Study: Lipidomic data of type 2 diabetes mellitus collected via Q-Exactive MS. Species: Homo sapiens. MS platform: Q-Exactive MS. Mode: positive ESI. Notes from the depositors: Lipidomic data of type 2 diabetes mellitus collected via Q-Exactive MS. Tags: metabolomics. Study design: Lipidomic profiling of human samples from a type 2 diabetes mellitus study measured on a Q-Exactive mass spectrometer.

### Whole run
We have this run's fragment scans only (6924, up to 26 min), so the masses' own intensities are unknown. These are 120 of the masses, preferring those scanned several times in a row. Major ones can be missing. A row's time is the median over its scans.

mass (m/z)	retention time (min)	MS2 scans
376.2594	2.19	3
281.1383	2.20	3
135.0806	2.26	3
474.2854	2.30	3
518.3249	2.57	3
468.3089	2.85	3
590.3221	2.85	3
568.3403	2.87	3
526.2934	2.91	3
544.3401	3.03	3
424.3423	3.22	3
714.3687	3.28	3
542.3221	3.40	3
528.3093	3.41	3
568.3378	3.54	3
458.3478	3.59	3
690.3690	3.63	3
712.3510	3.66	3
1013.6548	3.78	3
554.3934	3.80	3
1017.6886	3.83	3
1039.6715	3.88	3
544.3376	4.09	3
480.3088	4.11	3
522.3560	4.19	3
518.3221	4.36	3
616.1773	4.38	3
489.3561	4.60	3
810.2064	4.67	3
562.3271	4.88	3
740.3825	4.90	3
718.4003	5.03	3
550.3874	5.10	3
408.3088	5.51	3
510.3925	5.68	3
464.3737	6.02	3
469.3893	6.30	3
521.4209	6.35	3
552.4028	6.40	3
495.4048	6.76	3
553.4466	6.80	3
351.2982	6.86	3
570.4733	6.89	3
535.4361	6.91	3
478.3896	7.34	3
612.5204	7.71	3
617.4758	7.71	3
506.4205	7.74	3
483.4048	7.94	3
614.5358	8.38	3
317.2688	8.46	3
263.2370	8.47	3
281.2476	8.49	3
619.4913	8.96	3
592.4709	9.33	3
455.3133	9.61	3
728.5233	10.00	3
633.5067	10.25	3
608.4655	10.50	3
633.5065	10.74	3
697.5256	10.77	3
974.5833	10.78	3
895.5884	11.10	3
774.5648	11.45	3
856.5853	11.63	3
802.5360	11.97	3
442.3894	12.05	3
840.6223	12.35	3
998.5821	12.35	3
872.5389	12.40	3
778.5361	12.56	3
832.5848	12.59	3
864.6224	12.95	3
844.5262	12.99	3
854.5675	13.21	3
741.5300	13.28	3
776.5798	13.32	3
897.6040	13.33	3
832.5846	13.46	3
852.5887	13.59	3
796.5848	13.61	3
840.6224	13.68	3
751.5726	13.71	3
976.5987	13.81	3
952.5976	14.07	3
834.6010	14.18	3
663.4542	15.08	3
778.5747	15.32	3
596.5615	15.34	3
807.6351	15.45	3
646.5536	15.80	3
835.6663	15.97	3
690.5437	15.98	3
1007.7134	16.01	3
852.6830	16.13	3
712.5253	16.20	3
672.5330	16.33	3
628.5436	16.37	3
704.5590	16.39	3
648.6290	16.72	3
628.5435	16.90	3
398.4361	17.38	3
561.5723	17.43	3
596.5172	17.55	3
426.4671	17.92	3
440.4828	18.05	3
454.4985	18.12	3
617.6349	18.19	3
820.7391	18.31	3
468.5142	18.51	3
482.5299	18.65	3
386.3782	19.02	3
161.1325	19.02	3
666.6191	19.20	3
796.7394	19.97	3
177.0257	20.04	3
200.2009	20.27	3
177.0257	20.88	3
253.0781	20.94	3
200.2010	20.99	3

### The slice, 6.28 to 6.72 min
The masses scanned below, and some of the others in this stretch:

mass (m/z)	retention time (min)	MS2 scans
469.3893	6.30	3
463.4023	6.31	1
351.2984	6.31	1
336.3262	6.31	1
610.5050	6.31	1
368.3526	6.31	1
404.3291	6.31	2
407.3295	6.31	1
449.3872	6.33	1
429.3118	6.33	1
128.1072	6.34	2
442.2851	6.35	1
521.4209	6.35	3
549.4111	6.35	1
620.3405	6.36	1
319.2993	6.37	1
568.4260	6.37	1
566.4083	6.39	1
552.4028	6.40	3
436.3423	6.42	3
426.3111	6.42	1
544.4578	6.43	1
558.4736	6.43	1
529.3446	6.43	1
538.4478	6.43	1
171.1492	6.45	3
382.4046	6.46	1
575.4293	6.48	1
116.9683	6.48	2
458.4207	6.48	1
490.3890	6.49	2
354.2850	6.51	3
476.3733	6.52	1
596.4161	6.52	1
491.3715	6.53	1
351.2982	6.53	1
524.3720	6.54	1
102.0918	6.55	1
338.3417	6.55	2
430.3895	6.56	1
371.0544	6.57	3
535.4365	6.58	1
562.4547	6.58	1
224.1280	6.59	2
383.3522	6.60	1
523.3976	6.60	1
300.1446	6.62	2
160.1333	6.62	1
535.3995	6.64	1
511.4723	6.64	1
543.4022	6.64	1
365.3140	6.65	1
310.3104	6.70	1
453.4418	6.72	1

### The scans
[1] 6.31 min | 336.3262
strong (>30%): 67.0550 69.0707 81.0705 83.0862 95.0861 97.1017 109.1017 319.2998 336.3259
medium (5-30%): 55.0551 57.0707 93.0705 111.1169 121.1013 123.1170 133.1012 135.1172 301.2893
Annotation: Tentatively the lipid FA 22:2 amide (C22H41NO, [M+H]+).
Assigned peaks: 55.0551 C4H7+; 57.0707 C4H9+; 67.0550 C5H7+; 69.0707 C5H9+; 81.0705 C6H9+; 83.0862 C6H11+; 93.0705 C7H9+; 95.0861 C7H11+; 97.1017 C7H13+; 109.1017 C8H13+; 111.1169 C8H15+; 121.1013 C9H13+; 123.1170 C9H15+; 133.1012 C10H13+; 135.1172 C10H15+; 301.2893 C22H37+ (H2O + NH3 lost); 319.2998 C22H39O+ (NH3 lost); 336.3259 C22H42NO+ precursor

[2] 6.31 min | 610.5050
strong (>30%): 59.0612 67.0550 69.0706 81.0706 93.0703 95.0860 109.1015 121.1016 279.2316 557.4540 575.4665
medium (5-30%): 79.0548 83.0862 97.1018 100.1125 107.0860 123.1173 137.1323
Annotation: The ion is C36H68NO6+.
Assigned peaks: 67.0550 C5H7+; 69.0706 C5H9+; 79.0548 C6H7+; 81.0706 C6H9+; 83.0862 C6H11+; 93.0703 C7H9+; 95.0860 C7H11+; 97.1018 C7H13+; 107.0860 C8H11+; 109.1015 C8H13+; 121.1016 C9H13+; 123.1173 C9H15+; 137.1323 C10H17+

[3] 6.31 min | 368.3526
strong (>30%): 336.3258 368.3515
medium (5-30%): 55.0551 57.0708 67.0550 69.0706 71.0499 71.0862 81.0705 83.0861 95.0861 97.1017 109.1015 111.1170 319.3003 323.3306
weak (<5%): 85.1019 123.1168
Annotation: By mass alone: 111.1170 C8H15+, 109.1015 C8H13+, 97.1017 C7H13+, 95.0861 C7H11+, 85.1019 C6H13+, 83.0861 C6H11+, 81.0705 C6H9+, 71.0862 C5H11+, 71.0499 C4H7O+. No confident formula. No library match.

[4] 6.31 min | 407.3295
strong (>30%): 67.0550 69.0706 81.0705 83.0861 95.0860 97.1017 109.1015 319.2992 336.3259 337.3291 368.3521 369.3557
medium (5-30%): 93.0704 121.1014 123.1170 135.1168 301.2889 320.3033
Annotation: By mass alone: 123.1170 C9H15+, 121.1014 C9H13+, 109.1015 C8H13+, 97.1017 C7H13+, 95.0860 C7H11+, 93.0704 C7H9+, 83.0861 C6H11+, 81.0705 C6H9+, 69.0706 C5H9+. No confident formula. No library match.

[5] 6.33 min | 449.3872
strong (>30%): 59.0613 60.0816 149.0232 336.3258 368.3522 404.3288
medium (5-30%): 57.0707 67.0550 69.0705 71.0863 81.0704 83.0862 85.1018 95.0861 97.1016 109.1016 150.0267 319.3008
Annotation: By mass alone: 109.1016 C8H13+, 97.1016 C7H13+, 95.0861 C7H11+, 85.1018 C6H13+, 83.0862 C6H11+, 81.0704 C6H9+, 71.0863 C5H11+, 69.0705 C5H9+, 67.0550 C5H7+. No confident formula. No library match.

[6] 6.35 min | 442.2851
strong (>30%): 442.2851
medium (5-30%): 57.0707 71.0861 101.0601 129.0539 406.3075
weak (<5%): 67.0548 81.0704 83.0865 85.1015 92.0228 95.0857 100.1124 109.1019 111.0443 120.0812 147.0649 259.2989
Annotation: By mass alone: 120.0812 C8H10N+, 111.0443 C6H7O2+, 109.1019 C8H13+, 101.0601 C5H9O2+, 100.1124 C6H14N+, 95.0857 C7H11+, 85.1015 C6H13+, 81.0704 C6H9+, 71.0861 C5H11+, 67.0548 C5H7+. No confident formula. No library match.

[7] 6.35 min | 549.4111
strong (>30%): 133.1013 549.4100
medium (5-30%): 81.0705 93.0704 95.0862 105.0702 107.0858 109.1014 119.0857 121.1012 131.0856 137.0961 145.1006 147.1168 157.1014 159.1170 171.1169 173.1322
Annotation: Best ion formula, uncertain: C40H53O+.
Assigned peaks: 81.0705 C6H9+; 93.0704 C7H9+; 95.0862 C7H11+; 105.0702 C8H9+; 107.0858 C8H11+; 109.1014 C8H13+; 119.0857 C9H11+; 121.1012 C9H13+; 131.0856 C10H11+; 133.1013 C10H13+; 137.0961 C9H13O+; 147.1168 C11H15+; 157.1014 C12H13+; 159.1170 C12H15+; 171.1169 C13H15+; 173.1322 C13H17+; 549.4100 C40H53O+ precursor

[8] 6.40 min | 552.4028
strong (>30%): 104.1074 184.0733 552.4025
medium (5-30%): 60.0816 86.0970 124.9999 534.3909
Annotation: LPC 20:0, C28H58NO7P, [M+H]+; lysophosphatidylcholine by its class-specific fragments. The spectrum gives chain length, not branching or attachment site.
Assigned peaks: 60.0816 C3H10N+; 86.0970 C5H12N+; 104.1074 C5H14NO+; 124.9999 C2H6O4P+; 184.0733 C5H15NO4P+; 552.4025 C28H59NO7P+ precursor

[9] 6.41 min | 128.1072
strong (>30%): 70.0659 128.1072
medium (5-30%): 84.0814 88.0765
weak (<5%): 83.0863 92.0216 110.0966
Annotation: The ion is C7H14NO+.
Assigned peaks: 70.0659 C4H8N+ (C3H6O lost); 83.0863 C6H11+ (CH3NO lost); 84.0814 C5H10N+ (C2H4O lost); 88.0765 C4H10NO+ (C3H4 lost); 110.0966 C7H12N+ (H2O lost); 128.1072 C7H14NO+ precursor

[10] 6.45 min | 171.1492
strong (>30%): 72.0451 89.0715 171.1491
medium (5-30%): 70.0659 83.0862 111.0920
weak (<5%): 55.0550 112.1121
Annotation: Ion C9H19N2O+, likely [M+H]+ of C9H18N2O; structure open.
Possible structures for C9H18N2O [M+H]+ (probability): 3-Cyclohexyl-1,1-dimethylurea, CN(C)C(=O)NC1CCCCC1 (28%); none of these (72%)
Assigned peaks: 55.0550 C4H7+; 70.0659 C4H8N+; 72.0451 C3H6NO+ (C6H13N lost); 83.0862 C6H11+ (C3H8N2O lost); 89.0715 C3H9N2O+ (C6H10 lost); 111.0920 C6H11N2+ (C3H8O lost); 112.1121 C7H14N+ (C2H5NO lost); 171.1491 C9H19N2O+ precursor

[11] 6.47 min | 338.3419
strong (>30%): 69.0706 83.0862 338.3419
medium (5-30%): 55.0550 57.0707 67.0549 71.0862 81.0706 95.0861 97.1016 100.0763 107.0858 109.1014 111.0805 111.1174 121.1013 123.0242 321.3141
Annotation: C22H43NO, seen as [M+H]+: FA 22:1 amide.
Assigned peaks: 55.0550 C4H7+; 57.0707 C4H9+; 67.0549 C5H7+; 69.0706 C5H9+; 71.0862 C5H11+; 81.0706 C6H9+; 83.0862 C6H11+; 95.0861 C7H11+; 97.1016 C7H13+; 100.0763 C5H10NO+; 107.0858 C8H11+; 109.1014 C8H13+; 111.0805 C7H11O+; 111.1174 C8H15+; 121.1013 C9H13+; 338.3419 C22H44NO+ precursor

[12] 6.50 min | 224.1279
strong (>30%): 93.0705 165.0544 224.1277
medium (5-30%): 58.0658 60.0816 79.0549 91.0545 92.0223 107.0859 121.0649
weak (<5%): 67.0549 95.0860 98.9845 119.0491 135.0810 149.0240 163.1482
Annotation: The ion is C12H18NO3+.
Possible structures for C12H18NO3 [M]+ (probability): tyrosine betaine, C[N+](C)(C)C(Cc1ccc(O)cc1)C(=O)O (10%); C[N+](C)(C)CC(OC(=O)O)c1ccccc1 (in silico) (5%); none of these (85%)
Assigned peaks: 58.0658 C3H8N+; 60.0816 C3H10N+; 67.0549 C5H7+; 79.0549 C6H7+; 91.0545 C7H7+; 93.0705 C7H9+; 95.0860 C7H11+; 107.0859 C8H11+; 119.0491 C8H7O+; 121.0649 C8H9O+; 135.0810 C9H11O+ (C3H7NO2 lost); 165.0544 C9H9O3+ (C3H9N lost); 224.1277 C12H18NO3+ precursor

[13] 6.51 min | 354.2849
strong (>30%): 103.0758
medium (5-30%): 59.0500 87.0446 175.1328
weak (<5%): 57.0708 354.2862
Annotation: Ion C17H40NO6+, likely [M+NH4]+ of C17H36O6; structure open.
Possible structures for C17H36O6 [M+NH4]+ (probability): CCCCOCCOCCOCOCCOCCOCCCC (42%); none of these (58%)
Assigned peaks: 57.0708 C4H9+; 59.0500 C3H7O+; 87.0446 C4H7O2+; 103.0758 C5H11O2+; 175.1328 C9H19O3+; 354.2862 C17H40NO6+ precursor

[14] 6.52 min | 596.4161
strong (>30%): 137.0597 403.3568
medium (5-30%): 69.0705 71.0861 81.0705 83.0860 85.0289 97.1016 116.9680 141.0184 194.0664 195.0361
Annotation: Ion C33H58NO8+, likely [M+NH4]+ of C33H54O8; structure open.
Assigned peaks: 69.0705 C5H9+; 71.0861 C5H11+; 81.0705 C6H9+; 83.0860 C6H11+; 85.0289 C4H5O2+; 97.1016 C7H13+; 137.0597 C8H9O2+; 141.0184 C6H5O4+; 194.0664 C6H12NO6+

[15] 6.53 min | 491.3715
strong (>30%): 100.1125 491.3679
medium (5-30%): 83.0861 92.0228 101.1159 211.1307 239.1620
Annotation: By mass alone: 100.1125 C6H14N+, 83.0861 C6H11+. No confident formula. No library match.

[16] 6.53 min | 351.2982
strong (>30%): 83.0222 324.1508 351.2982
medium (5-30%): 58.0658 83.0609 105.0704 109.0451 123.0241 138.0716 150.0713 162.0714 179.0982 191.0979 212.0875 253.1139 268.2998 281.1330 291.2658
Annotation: By mass alone: 105.0704 C8H9+, 83.0609 C4H7N2+. No confident formula. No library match.

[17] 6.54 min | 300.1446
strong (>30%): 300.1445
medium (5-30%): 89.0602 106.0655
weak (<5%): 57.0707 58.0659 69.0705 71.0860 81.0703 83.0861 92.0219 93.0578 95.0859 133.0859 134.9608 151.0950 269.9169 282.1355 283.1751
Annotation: Candidate ion formulas, none certain: C14H22NO6+, score 0.91. The first would be C14H21NO6 as [M+H]+. Assuming C14H22NO6+: assigned product ions: 282.1355 C14H20NO5+, 133.0859 C6H13O3+, 106.0655 C7H8N+, 95.0859 C7H11+, 89.0602 C4H9O2+, 83.0861 C6H11+, 81.0703 C6H9+, 71.0860 C5H11+, 69.0705 C5H9+, 58.0659 C3H8N+, 57.0707 C4H9+. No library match.

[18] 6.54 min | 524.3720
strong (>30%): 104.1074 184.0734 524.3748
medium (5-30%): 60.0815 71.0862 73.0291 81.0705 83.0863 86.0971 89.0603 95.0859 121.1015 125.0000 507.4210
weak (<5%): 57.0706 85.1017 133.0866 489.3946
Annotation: LPC 18:0, C26H54NO7P, [M+H]+; lysophosphatidylcholine by its class-specific fragments.
Assigned peaks: 57.0706 C4H9+; 60.0815 C3H10N+; 71.0862 C5H11+; 73.0291 C3H5O2+; 81.0705 C6H9+; 83.0863 C6H11+; 85.1017 C6H13+; 86.0971 C5H12N+; 95.0859 C7H11+; 104.1074 C5H14NO+; 121.1015 C9H13+; 125.0000 C2H6O4P+; 184.0734 C5H15NO4P+; 524.3748 C26H55NO7P+ precursor

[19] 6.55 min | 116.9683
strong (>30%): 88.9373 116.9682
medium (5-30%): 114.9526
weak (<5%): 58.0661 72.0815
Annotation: Reads as inorganic or metal-containing ion.

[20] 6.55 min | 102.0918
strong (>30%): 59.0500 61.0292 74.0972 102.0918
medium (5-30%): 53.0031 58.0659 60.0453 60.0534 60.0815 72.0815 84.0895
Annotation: Best ion formula, uncertain: C5H12NO+.
Assigned peaks: 58.0659 C3H8N+ (C2H4O lost); 59.0500 C3H7O+ (C2H5N lost); 60.0453 C2H6NO+ (C3H6 lost); 60.0815 C3H10N+ (C2H2O lost); 72.0815 C4H10N+ (CH2O lost); 74.0972 C4H12N+ (CO lost); 102.0918 C5H12NO+ precursor

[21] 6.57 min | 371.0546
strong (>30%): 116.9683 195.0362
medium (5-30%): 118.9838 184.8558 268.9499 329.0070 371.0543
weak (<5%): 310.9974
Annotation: Reads as metal adduct ion.

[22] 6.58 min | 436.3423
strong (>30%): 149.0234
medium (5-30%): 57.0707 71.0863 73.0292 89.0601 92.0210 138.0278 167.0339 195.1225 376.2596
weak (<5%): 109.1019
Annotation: Best ion formula, uncertain: C26H46NO4+. Class: Benzene and substituted derivatives.
Possible structures for C26H42O4 [M+NH4]+ (probability): Diisononyl phthalate, CC(C)CCCCCCOC(=O)c1ccccc1C(=O)OCCCCCCC(C)C (28%); Dinonyl phthalate, CCCCCCCCCOC(=O)c1ccccc1C(=O)OCCCCCCCCC (5%); Octyl decyl phthalate, CCCCCCCCCCOC(=O)c1ccccc1C(=O)OCCCCCCCC (3%); none of these (64%)
Assigned peaks: 57.0707 C4H9+; 71.0863 C5H11+; 73.0292 C3H5O2+; 109.1019 C8H13+; 149.0234 C8H5O3+; 167.0339 C8H7O4+

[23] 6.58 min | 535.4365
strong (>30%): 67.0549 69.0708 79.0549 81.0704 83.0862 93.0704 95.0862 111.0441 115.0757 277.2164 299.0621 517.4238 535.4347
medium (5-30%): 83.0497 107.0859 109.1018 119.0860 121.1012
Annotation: Best ion formula, uncertain: C33H59O5+.
Assigned peaks: 67.0549 C5H7+; 69.0708 C5H9+; 79.0549 C6H7+; 81.0704 C6H9+; 83.0497 C5H7O+; 83.0862 C6H11+; 93.0704 C7H9+; 95.0862 C7H11+; 107.0859 C8H11+; 109.1018 C8H13+; 111.0441 C6H7O2+; 115.0757 C6H11O2+; 119.0860 C9H11+; 121.1012 C9H13+; 277.2164 C18H29O2+; 535.4347 C33H59O5+ precursor

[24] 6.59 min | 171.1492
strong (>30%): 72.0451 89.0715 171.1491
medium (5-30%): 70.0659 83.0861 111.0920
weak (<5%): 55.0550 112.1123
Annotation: Ion C9H19N2O+, likely [M+H]+ of C9H18N2O; structure open.
Possible structures for C9H18N2O [M+H]+ (probability): 3-Cyclohexyl-1,1-dimethylurea, CN(C)C(=O)NC1CCCCC1 (28%); none of these (72%)
Assigned peaks: 55.0550 C4H7+; 70.0659 C4H8N+; 72.0451 C3H6NO+ (C6H13N lost); 83.0861 C6H11+ (C3H8N2O lost); 89.0715 C3H9N2O+ (C6H10 lost); 111.0920 C6H11N2+ (C3H8O lost); 112.1123 C7H14N+ (C2H5NO lost); 171.1491 C9H19N2O+ precursor

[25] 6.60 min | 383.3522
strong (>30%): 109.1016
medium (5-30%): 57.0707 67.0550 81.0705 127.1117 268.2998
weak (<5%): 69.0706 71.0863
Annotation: Ion C24H47O3+, likely [M+H]+ of C24H46O3; structure open. Class: Fatty Acyls.
Assigned peaks: 57.0707 C4H9+; 67.0550 C5H7+; 69.0706 C5H9+; 71.0863 C5H11+; 81.0705 C6H9+; 109.1016 C8H13+; 127.1117 C8H15O+

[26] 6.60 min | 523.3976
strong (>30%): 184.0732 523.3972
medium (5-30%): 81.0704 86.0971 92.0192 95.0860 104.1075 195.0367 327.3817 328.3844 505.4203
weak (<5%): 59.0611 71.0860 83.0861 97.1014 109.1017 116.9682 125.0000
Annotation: By mass alone: 109.1017 C8H13+, 104.1075 C5H14NO+, 97.1014 C7H13+, 95.0860 C7H11+, 86.0971 C5H12N+, 83.0861 C6H11+, 81.0704 C6H9+, 71.0860 C5H11+. Commonly read as 104.1075 (choline), though other structures fit. No confident formula. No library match.

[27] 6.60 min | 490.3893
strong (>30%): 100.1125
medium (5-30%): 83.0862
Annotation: The ion is C30H52NO4+. Class: Steroids and steroid derivatives.
Assigned peaks: 83.0862 C6H11+; 100.1125 C6H14N+

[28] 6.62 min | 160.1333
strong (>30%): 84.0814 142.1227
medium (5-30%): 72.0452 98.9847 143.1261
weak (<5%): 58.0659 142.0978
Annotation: The ion is C8H18NO2+.
Assigned peaks: 58.0659 C3H8N+; 72.0452 C3H6NO+ (C5H12O lost); 84.0814 C5H10N+ (C3H8O2 lost); 142.1227 C8H16NO+ (H2O lost)

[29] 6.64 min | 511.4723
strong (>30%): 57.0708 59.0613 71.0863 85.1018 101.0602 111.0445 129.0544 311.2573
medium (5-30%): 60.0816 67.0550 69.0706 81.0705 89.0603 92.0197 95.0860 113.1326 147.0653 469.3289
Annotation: The ion is C32H63O4+. Class: Fatty Acyls.
Assigned peaks: 57.0708 C4H9+; 67.0550 C5H7+; 69.0706 C5H9+; 71.0863 C5H11+; 81.0705 C6H9+; 85.1018 C6H13+; 95.0860 C7H11+; 101.0602 C5H9O2+; 111.0445 C6H7O2+; 113.1326 C8H17+; 129.0544 C6H9O3+; 147.0653 C6H11O4+

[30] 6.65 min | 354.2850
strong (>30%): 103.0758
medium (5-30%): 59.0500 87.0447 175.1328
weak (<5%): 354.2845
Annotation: Ion C17H40NO6+, likely [M+NH4]+ of C17H36O6; structure open.
Possible structures for C17H36O6 [M+NH4]+ (probability): CCCCOCCOCCOCOCCOCCOCCCC (42%); none of these (58%)
Assigned peaks: 59.0500 C3H7O+; 87.0447 C4H7O2+; 103.0758 C5H11O2+; 175.1328 C9H19O3+; 354.2845 C17H40NO6+ precursor

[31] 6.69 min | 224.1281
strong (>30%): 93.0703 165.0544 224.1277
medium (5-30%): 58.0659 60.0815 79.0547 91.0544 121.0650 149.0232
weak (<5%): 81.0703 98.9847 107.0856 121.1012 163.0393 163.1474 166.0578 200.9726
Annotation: The ion is C12H18NO3+.
Possible structures for C12H18NO3 [M]+ (probability): tyrosine betaine, C[N+](C)(C)C(Cc1ccc(O)cc1)C(=O)O (10%); C[N+](C)(C)CC(OC(=O)O)c1ccccc1 (in silico) (5%); none of these (85%)
Assigned peaks: 58.0659 C3H8N+; 60.0815 C3H10N+; 79.0547 C6H7+; 81.0703 C6H9+; 91.0544 C7H7+; 93.0703 C7H9+; 107.0856 C8H11+; 121.0650 C8H9O+; 121.1012 C9H13+; 165.0544 C9H9O3+ (C3H9N lost); 224.1277 C12H18NO3+ precursor

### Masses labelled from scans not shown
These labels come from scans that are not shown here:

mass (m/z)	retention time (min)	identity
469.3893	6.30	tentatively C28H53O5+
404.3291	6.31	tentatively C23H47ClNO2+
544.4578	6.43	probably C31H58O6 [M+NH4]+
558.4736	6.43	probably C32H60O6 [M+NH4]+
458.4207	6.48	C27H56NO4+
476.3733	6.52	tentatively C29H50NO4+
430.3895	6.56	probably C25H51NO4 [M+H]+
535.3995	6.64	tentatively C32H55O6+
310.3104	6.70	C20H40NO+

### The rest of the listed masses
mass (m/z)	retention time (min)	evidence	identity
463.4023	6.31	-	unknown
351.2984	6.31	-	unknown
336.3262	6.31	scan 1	tentatively FA 22:2 amide, C22H41NO [M+H]+, usually a lab contaminant
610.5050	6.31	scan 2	C36H68NO6+
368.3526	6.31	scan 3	unknown
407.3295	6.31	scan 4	unknown
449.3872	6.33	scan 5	unknown
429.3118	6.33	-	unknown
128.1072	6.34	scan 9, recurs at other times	C7H14NO+ (perhaps background, or a peak's tail)
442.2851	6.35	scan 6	unknown
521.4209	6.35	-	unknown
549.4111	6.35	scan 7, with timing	tentatively C40H53O+, though it may just be [M+Na]+ of the molecule that gives 544.4578 (C31H58O6)
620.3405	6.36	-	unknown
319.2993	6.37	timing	probably [M+H-NH3]+ of the molecule that gives 336.3262 (tentatively FA 22:2 amide), usually a lab contaminant
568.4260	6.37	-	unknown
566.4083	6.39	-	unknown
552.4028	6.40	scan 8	LPC 20:0, C28H58NO7P [M+H]+
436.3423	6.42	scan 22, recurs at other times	tentatively C26H46NO4+ (perhaps background, or a peak's tail)
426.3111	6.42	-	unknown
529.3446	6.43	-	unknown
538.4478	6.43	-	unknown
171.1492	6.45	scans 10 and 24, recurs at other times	probably C9H18N2O [M+H]+ (perhaps background, or a peak's tail)
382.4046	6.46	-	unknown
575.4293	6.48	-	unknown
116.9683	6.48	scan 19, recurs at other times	probably an inorganic or metal-containing ion (perhaps background, or a peak's tail)
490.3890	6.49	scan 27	C30H52NO4+
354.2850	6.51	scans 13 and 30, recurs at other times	probably C17H36O6 [M+NH4]+ (perhaps background, or a peak's tail)
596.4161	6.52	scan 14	probably C33H54O8 [M+NH4]+
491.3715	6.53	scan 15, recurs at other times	unknown (perhaps background, or a peak's tail)
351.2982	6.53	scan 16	unknown
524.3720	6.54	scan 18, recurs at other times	LPC 18:0, C26H54NO7P [M+H]+ (perhaps background, or a peak's tail)
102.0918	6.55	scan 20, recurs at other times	tentatively C5H12NO+ (perhaps background, or a peak's tail)
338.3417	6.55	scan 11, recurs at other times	putatively FA 22:1 amide, C22H43NO [M+H]+, usually a lab contaminant (perhaps background, or a peak's tail)
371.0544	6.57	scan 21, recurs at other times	probably a metal adduct ion (perhaps background, or a peak's tail)
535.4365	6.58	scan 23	tentatively C33H59O5+
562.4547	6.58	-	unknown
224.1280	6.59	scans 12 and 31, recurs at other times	C12H18NO3+ (perhaps background, or a peak's tail)
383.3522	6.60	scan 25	probably C24H46O3 [M+H]+
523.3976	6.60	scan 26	unknown
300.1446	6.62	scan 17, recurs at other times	unknown (perhaps background, or a peak's tail)
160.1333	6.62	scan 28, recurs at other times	C8H18NO2+ (perhaps background, or a peak's tail)
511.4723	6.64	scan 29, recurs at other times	C32H63O4+ (perhaps background, or a peak's tail)
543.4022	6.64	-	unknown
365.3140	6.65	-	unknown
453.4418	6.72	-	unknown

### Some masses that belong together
- At 6.31 min, 2 masses probably come from one molecule, tentatively FA 22:2 amide (C22H41NO), usually a lab contaminant: 336.3262 [M+H]+ and 319.2993 [M+H-NH3]+.